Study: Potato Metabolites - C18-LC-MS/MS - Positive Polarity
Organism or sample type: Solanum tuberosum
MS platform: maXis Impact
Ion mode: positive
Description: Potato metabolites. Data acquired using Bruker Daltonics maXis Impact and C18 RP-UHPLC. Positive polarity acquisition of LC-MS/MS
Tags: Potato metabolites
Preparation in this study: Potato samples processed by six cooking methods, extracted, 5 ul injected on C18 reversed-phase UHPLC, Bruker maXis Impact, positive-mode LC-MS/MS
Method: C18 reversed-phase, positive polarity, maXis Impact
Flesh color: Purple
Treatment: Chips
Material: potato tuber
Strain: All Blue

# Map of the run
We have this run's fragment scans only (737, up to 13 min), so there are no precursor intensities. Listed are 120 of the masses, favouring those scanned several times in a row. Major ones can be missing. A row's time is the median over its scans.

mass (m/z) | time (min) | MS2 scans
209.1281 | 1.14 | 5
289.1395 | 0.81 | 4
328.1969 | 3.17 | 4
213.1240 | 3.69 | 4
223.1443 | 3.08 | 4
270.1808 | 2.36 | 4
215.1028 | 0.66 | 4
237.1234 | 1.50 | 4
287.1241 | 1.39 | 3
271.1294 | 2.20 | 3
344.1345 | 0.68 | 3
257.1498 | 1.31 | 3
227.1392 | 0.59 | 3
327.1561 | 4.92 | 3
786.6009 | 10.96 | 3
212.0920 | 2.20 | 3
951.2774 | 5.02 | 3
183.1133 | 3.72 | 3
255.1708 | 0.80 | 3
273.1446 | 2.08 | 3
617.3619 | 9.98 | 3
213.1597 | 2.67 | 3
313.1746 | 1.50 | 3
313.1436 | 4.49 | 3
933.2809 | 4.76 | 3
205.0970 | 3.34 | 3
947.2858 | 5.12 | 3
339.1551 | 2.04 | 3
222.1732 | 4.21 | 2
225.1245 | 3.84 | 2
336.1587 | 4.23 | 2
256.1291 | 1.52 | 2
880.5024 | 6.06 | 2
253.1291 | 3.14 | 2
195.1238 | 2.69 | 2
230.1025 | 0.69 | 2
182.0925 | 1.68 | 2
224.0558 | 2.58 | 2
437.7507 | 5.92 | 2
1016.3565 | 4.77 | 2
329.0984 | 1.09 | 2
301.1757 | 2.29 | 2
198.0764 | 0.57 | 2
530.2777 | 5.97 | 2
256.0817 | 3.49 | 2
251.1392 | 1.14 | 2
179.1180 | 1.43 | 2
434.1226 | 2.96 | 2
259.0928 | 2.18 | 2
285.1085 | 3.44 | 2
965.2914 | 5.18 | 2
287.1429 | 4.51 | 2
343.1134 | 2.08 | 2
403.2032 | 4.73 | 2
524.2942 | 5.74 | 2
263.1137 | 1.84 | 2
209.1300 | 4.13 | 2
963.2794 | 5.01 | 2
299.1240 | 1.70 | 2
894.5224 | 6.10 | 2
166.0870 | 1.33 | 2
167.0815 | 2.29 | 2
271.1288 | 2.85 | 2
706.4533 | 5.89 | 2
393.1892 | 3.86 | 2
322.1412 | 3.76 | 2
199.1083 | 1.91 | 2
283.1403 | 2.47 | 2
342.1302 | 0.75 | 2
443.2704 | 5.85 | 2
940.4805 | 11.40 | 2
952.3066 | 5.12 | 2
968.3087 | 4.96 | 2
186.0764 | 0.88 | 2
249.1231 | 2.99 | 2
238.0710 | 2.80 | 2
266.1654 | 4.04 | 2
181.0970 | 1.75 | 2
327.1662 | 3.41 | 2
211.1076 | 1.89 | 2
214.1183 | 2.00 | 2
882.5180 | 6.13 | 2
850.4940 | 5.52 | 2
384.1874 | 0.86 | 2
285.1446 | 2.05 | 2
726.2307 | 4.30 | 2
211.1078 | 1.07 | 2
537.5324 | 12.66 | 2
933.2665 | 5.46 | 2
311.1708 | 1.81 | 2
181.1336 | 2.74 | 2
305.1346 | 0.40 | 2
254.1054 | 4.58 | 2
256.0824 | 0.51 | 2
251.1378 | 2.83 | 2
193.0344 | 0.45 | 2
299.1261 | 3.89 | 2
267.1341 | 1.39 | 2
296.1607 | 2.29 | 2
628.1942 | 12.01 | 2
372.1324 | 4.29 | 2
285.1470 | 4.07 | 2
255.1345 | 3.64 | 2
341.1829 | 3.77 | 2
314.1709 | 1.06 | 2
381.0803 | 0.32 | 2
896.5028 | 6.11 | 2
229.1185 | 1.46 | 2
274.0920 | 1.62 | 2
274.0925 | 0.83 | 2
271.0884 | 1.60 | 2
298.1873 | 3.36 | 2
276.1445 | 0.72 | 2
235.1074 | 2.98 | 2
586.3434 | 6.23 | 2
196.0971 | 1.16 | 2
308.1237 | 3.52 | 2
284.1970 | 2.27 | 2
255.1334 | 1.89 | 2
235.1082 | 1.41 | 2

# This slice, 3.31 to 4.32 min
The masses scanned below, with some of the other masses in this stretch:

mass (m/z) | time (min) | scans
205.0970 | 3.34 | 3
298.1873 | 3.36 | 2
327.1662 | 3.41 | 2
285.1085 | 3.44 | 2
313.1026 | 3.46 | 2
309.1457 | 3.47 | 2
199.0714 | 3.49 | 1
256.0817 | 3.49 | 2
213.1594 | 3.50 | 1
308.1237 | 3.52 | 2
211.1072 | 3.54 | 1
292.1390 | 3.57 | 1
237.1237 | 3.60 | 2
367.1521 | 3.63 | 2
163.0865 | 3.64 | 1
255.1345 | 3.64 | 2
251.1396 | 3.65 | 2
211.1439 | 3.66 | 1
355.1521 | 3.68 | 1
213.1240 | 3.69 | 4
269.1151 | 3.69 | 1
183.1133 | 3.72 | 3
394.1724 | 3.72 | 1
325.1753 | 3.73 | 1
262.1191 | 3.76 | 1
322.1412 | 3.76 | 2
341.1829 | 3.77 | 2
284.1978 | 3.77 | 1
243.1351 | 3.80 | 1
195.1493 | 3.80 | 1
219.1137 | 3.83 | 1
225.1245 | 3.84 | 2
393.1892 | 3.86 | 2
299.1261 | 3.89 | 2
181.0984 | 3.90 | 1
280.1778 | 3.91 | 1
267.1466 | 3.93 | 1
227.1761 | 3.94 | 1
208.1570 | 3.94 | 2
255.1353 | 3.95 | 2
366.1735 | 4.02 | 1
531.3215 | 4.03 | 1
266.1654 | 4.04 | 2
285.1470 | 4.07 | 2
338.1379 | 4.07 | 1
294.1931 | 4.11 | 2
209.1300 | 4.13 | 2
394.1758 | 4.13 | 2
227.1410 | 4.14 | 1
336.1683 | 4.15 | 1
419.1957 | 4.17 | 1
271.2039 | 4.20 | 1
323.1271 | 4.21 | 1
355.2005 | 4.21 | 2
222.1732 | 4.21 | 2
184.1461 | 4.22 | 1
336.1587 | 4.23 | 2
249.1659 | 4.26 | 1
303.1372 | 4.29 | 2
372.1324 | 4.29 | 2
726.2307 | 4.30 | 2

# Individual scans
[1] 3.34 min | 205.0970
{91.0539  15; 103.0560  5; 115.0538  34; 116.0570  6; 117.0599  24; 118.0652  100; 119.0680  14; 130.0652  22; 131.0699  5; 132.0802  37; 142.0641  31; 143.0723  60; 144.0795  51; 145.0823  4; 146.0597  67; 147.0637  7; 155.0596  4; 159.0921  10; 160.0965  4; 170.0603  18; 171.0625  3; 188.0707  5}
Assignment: C11H12N2O2, seen as [M+H]+. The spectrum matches Tryptophan, NC(Cc1c[nH]c2ccccc12)C(=O)O (MSI level 2). Class: Organoheterocyclic compounds > Indoles and derivatives.
Annotated peaks: m/z 170.0603 C11H8NO+; m/z 159.0921 C10H11N2+ tryptophan immonium; m/z 155.0596 C10H7N2+; m/z 146.0597 C9H8NO+; m/z 144.0795 C10H10N+; m/z 143.0723 C10H9N+•; m/z 142.0641 C10H8N+; m/z 132.0802 C9H10N+; m/z 130.0652 C9H8N+ indolylmethyl (quinolinium); m/z 118.0652 C8H8N+; m/z 115.0538 C9H7+; m/z 91.0539 C7H7+

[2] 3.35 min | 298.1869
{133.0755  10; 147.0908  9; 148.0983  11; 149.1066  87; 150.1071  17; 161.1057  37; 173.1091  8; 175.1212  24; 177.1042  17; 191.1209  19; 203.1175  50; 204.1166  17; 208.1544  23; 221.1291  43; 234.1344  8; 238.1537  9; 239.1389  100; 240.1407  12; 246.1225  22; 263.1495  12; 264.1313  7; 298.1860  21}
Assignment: Best ion formula, uncertain: C13H24N5O3+.
Annotated peaks: m/z 298.1860 C13H24N5O3+ (precursor); m/z 263.1495 C13H19N4O2+; m/z 239.1389 C12H19N2O3+; m/z 238.1537 C12H20N3O2+; m/z 234.1344 C11H16N5O+; m/z 221.1291 C12H17N2O2+; m/z 208.1544 C10H18N5+; m/z 203.1175 C12H15N2O+; m/z 149.1066 C9H13N2+; m/z 148.0983 C9H12N2+•; m/z 147.0908 C9H11N2+; m/z 133.0755 C8H9N2+

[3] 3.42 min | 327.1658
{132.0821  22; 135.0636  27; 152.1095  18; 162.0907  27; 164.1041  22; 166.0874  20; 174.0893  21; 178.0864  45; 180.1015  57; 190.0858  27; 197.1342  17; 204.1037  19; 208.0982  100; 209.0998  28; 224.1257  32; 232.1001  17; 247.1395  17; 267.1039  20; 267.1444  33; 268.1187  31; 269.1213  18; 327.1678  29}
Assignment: Tentative formulas, best first: C14H23N4O5+ 0.09. Precursor loses C2H4O2 to 267.1444. Small ions: 166.0874 C9H12NO2+.

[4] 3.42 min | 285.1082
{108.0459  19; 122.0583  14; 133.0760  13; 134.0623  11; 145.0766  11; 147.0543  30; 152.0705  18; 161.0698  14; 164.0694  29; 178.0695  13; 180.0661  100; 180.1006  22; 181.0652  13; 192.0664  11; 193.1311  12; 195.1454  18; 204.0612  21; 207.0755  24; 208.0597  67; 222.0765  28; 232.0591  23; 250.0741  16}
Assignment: Ion formula C12H17N2O6+; adduct and structure open.
Annotated peaks: m/z 232.0591 C12H10NO4+; m/z 222.0765 C11H12NO4+; m/z 208.0597 C10H10NO4+; m/z 207.0755 C10H11N2O3+; m/z 192.0664 C10H10NO3+; m/z 180.1006 C10H14NO2+; m/z 180.0661 C9H10NO3+; m/z 178.0695 C6H12NO5+; m/z 164.0694 C9H10NO2+; m/z 161.0698 C9H9N2O+; m/z 152.0705 C8H10NO2+; m/z 147.0543 C8H7N2O+; m/z 145.0766 C9H9N2+; m/z 133.0760 C8H9N2+

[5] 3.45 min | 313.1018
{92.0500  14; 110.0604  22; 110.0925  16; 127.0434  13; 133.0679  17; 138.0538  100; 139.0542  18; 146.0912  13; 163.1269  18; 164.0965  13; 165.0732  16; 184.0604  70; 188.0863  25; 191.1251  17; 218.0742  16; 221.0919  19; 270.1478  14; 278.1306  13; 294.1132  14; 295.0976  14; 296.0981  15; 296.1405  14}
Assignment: Precursor loses C5H7NO3 to 184.0604. Small ions: 146.0912 C5H12N3O2+, 92.0500 C6H6N+.

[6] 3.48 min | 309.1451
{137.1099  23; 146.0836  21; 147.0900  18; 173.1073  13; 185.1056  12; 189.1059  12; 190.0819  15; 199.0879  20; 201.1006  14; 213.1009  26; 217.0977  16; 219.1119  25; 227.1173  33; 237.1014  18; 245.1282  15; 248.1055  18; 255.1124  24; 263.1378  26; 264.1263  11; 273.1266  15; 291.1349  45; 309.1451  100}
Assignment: Ion C15H21N2O5+, likely [M+H]+ of C15H20N2O5; structure open.
Annotated peaks: m/z 309.1451 C15H21N2O5+ (precursor); m/z 291.1349 C15H19N2O4+; m/z 263.1378 C14H19N2O3+; m/z 255.1124 C15H15N2O2+; m/z 248.1055 C14H16O4+•; m/z 245.1282 C14H17N2O2+; m/z 237.1014 C15H13N2O+; m/z 227.1173 C14H15N2O+; m/z 219.1119 C12H15N2O2+; m/z 217.0977 C12H13N2O2+; m/z 213.1009 C13H13N2O+; m/z 201.1006 C12H13N2O+; m/z 199.0879 C12H11N2O+; m/z 173.1073 C11H13N2+; m/z 146.0836 C9H10N2+•

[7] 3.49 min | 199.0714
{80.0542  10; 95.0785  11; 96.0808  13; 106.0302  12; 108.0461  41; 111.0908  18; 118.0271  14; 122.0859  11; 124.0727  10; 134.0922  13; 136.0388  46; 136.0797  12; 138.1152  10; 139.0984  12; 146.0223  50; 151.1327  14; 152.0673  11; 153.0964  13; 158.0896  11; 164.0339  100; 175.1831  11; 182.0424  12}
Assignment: Ion formula C8H11N2O4+; adduct and structure open.
Candidates for C8H7NO4 [M+NH4]+, with the chance of each: 0.24 DIBOA, O=C1C(O)Oc2ccccc2N1O; 0.76 not listed
Annotated peaks: m/z 164.0339 C8H6NO3+; m/z 136.0388 C7H6NO2+; m/z 111.0908 C6H11N2+; m/z 96.0808 C6H10N+

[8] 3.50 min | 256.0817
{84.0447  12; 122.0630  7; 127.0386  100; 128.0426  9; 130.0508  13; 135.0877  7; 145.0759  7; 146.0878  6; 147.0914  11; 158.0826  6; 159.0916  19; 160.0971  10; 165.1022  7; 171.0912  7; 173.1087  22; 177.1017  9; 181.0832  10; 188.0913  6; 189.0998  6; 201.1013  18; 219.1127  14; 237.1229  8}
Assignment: Ion C11H14NO6+, likely [M+H]+ of C11H13NO6; structure open.
Annotated peaks: m/z 130.0508 C5H8NO3+; m/z 127.0386 C6H7O3+; m/z 84.0447 C4H6NO+

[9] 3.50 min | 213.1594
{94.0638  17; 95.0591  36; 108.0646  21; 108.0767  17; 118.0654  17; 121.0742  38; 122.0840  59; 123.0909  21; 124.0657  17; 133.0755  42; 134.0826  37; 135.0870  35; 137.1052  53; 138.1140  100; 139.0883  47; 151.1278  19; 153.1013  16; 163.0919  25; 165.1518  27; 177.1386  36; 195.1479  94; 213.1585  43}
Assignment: Ion C11H21N2O2+, likely [M+H]+ of C11H20N2O2; structure open.

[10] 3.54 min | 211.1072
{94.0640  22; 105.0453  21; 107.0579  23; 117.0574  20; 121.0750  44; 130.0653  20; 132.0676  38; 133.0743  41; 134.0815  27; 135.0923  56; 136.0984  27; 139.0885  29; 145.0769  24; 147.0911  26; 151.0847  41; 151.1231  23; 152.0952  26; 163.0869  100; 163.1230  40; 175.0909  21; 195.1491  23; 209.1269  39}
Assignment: Best ion formula, uncertain: C10H15N2O3+.
Annotated peaks: m/z 163.0869 C9H11N2O+; m/z 152.0952 C8H12N2O+•; m/z 147.0911 C9H11N2+; m/z 145.0769 C9H9N2+; m/z 135.0923 C8H11N2+; m/z 134.0815 C5H12NO3+; m/z 132.0676 C8H8N2+•; m/z 130.0653 C9H8N+; m/z 121.0750 C7H9N2+; m/z 117.0574 C8H7N+•; m/z 105.0453 C6H5N2+; m/z 94.0640 C6H8N+

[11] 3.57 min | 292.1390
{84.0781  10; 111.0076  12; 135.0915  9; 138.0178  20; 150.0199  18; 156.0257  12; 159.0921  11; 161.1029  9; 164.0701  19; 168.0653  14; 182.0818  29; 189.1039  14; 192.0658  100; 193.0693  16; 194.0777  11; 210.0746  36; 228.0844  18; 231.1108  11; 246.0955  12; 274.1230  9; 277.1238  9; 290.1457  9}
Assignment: Precursor loses C2H6O to 246.0955.

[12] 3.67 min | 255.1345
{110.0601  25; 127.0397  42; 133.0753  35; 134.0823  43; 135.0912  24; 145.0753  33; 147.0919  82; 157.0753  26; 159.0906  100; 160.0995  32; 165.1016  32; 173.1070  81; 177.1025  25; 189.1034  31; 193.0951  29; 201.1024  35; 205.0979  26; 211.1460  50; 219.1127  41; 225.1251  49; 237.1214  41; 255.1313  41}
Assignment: Best ion formula, uncertain: C12H19N2O4+.
Annotated peaks: m/z 255.1313 C12H19N2O4+ (precursor); m/z 237.1214 C12H17N2O3+; m/z 219.1127 C12H15N2O2+; m/z 205.0979 C11H13N2O2+; m/z 201.1024 C12H13N2O+; m/z 189.1034 C11H13N2O+; m/z 177.1025 C10H13N2O+; m/z 173.1070 C11H13N2+; m/z 165.1016 C9H13N2O+; m/z 160.0995 C10H12N2+•; m/z 159.0906 C10H11N2+; m/z 157.0753 C10H9N2+; m/z 147.0919 C9H11N2+; m/z 145.0753 C9H9N2+; m/z 135.0912 C8H11N2+; m/z 134.0823 C5H12NO3+; m/z 133.0753 C8H9N2+; m/z 127.0397 C6H7O3+; m/z 110.0601 C6H8NO+

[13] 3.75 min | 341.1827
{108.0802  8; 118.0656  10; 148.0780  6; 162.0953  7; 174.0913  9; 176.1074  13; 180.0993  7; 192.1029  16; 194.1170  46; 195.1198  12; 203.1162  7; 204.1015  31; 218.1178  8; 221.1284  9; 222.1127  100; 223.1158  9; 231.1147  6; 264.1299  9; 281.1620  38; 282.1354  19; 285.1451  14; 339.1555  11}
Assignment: Tentative formulas, best first: C15H25N4O5+ 0.37. Precursor loses C2H4O2 to 281.1620. Small ions: 118.0656 C8H8N+, 108.0802 C7H10N+.

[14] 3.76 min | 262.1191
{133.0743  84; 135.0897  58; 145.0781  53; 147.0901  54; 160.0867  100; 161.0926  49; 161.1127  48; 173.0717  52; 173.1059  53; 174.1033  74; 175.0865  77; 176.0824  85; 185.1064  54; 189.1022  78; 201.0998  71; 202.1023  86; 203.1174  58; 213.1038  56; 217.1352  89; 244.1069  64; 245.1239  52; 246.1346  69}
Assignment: Best ion formula, uncertain: C13H16N3O3+.
Annotated peaks: m/z 244.1069 C13H14N3O2+; m/z 203.1174 C12H15N2O+; m/z 189.1022 C11H13N2O+; m/z 185.1064 C12H13N2+; m/z 176.0824 C9H10N3O+; m/z 175.0865 C10H11N2O+; m/z 174.1033 C10H12N3+; m/z 173.1059 C11H13N2+; m/z 173.0717 C10H9N2O+; m/z 160.0867 C9H10N3+

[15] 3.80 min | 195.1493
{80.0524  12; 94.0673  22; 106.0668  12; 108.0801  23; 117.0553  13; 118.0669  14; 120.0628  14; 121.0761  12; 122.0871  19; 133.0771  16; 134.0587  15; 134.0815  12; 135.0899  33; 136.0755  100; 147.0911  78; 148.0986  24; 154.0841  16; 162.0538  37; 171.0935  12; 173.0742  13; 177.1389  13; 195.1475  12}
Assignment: Best ion formula, uncertain: C11H19N2O+.

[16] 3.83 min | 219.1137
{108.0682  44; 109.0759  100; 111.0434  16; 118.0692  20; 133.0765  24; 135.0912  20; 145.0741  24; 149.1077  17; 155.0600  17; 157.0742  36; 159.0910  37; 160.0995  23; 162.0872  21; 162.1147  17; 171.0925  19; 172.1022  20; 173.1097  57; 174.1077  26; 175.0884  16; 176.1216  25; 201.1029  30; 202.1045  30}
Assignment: Ion C12H15N2O2+, likely [M+H]+ of C12H14N2O2; structure open.
Annotated peaks: m/z 201.1029 C12H13N2O+; m/z 171.0925 C11H11N2+; m/z 162.1147 C10H14N2+•; m/z 160.0995 C10H12N2+•; m/z 159.0910 C10H11N2+; m/z 155.0600 C10H7N2+; m/z 149.1077 C9H13N2+; m/z 135.0912 C8H11N2+; m/z 133.0765 C8H9N2+; m/z 111.0434 C6H7O2+; m/z 109.0759 C6H9N2+; m/z 108.0682 C6H8N2+•

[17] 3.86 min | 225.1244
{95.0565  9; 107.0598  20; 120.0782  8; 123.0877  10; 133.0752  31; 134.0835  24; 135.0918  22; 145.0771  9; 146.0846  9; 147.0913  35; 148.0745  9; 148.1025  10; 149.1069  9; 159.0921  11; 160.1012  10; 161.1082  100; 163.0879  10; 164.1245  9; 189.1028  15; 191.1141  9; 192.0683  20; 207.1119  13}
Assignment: Best ion formula, uncertain: C11H17N2O3+.
Annotated peaks: m/z 207.1119 C11H15N2O2+; m/z 189.1028 C11H13N2O+; m/z 161.1082 C10H13N2+; m/z 159.0921 C10H11N2+; m/z 149.1069 C9H13N2+; m/z 148.0745 C9H10NO+; m/z 147.0913 C9H11N2+; m/z 145.0771 C9H9N2+; m/z 135.0918 C8H11N2+; m/z 134.0835 C8H10N2+•; m/z 133.0752 C8H9N2+; m/z 107.0598 C6H7N2+

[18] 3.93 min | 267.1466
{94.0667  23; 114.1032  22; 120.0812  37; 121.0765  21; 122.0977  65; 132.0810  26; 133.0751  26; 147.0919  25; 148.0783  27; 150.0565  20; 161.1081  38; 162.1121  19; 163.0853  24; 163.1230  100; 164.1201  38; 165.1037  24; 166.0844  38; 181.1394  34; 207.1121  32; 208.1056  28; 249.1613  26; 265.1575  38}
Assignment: Small ions: 132.0810 C9H10N+, 120.0812 C8H10N+.

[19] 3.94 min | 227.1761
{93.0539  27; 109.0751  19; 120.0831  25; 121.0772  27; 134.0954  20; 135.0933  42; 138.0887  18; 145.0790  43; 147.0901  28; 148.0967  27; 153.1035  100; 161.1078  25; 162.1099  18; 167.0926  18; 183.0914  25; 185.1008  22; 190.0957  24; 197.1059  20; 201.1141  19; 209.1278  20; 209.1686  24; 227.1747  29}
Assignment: Ion formula C12H23N2O2+; adduct and structure open. This scan alone may not settle the call. Much of the strong signal is not assigned to this ion.

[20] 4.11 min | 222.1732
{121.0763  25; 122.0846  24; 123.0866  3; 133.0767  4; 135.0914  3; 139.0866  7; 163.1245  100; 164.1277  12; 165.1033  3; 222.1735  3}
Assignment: Best ion formula, uncertain: C11H20N5+. This scan alone may not settle the call.

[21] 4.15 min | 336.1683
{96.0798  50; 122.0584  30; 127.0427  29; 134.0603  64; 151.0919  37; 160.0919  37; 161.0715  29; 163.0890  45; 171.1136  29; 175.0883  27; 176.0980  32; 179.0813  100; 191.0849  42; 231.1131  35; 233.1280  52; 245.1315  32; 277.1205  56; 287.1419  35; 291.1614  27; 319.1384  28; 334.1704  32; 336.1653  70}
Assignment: Unassigned.

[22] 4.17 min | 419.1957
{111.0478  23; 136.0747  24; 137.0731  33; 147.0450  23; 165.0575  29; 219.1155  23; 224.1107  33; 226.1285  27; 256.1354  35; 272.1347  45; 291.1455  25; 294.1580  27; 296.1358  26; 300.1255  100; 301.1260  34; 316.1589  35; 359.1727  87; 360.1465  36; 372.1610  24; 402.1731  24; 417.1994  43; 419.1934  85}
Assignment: Tentative formulas, best first: C17H31N4O6S+ 0.33. Precursor loses C2H4O2 to 359.1727.

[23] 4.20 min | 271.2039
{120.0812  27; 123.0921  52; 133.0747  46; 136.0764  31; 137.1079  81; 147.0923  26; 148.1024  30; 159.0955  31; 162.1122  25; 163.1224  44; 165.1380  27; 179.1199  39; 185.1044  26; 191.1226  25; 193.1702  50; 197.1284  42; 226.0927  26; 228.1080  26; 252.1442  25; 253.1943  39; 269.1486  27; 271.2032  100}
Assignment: Precursor loses H2O to 253.1943. Small ions: 137.1079 C8H13N2+, 123.0921 C7H11N2+.

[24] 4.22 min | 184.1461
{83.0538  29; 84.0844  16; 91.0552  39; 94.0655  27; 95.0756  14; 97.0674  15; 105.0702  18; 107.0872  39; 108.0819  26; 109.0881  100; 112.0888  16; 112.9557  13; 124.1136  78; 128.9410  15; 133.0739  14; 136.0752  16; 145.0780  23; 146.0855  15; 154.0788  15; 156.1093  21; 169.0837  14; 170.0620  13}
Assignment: Small ions: 108.0819 C7H10N+, 94.0655 C6H8N+.

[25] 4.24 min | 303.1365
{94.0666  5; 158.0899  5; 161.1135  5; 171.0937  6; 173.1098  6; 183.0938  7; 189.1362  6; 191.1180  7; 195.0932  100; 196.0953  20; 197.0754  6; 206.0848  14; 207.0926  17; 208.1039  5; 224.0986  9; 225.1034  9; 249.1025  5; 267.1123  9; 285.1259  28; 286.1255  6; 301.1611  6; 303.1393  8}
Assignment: Best ion formula, uncertain: C16H19N2O4+. This scan alone may not settle the call.

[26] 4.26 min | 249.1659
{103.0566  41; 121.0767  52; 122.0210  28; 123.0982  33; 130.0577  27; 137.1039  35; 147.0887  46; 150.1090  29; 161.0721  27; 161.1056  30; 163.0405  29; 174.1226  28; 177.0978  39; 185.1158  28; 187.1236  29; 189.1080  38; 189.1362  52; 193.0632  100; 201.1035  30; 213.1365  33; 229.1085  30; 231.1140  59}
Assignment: Small ions: 174.1226 C7H16N3O2+.

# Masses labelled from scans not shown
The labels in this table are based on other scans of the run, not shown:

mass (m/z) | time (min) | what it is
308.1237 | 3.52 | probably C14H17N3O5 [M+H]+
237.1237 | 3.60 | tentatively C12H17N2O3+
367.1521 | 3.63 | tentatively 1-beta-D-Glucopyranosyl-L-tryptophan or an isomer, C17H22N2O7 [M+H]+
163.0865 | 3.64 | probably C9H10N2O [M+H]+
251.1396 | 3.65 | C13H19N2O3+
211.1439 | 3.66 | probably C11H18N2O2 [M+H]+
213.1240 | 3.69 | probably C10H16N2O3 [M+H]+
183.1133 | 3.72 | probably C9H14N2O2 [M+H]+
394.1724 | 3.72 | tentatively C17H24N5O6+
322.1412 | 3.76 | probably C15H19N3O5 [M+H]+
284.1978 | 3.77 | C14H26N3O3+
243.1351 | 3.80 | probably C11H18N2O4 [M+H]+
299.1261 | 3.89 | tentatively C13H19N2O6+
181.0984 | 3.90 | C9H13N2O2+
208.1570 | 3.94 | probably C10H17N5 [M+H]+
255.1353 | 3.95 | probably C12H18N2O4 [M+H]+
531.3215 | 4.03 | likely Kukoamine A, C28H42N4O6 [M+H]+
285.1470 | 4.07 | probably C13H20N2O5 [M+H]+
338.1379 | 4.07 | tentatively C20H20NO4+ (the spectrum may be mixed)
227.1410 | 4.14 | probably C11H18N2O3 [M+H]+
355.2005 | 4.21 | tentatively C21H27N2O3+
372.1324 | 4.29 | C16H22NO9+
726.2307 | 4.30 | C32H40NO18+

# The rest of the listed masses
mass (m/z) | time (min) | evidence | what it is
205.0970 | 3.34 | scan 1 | putatively Tryptophan, C11H12N2O2 [M+H]+
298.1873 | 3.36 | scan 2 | tentatively C13H24N5O3+
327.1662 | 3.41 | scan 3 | unknown
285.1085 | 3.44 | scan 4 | C12H17N2O6+
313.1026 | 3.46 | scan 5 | unknown
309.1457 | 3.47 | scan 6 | probably C15H20N2O5 [M+H]+
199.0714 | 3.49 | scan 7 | C8H11N2O4+
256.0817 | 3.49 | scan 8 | probably C11H13NO6 [M+H]+
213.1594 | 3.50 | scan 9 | probably C11H20N2O2 [M+H]+
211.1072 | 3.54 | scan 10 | tentatively C10H15N2O3+
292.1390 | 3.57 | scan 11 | unknown
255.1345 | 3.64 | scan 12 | tentatively C12H19N2O4+
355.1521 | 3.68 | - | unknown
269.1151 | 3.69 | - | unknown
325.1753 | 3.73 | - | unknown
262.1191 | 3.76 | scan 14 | tentatively C13H16N3O3+
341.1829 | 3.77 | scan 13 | unknown
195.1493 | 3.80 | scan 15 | tentatively C11H19N2O+
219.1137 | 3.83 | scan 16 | probably C12H14N2O2 [M+H]+
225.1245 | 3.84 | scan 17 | tentatively C11H17N2O3+
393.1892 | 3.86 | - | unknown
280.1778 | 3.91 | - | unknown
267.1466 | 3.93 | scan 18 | unknown
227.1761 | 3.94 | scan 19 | probably C12H23N2O2+ (the spectrum may be mixed)
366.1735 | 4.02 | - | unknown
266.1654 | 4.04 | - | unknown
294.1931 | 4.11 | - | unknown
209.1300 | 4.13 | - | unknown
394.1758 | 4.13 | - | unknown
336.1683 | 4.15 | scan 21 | unknown
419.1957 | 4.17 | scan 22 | unknown
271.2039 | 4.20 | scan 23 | unknown
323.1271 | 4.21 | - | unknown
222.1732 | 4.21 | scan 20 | tentatively C11H20N5+
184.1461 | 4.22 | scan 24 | unknown
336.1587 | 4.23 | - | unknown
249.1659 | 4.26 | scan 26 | unknown
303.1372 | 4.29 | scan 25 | tentatively C16H19N2O4+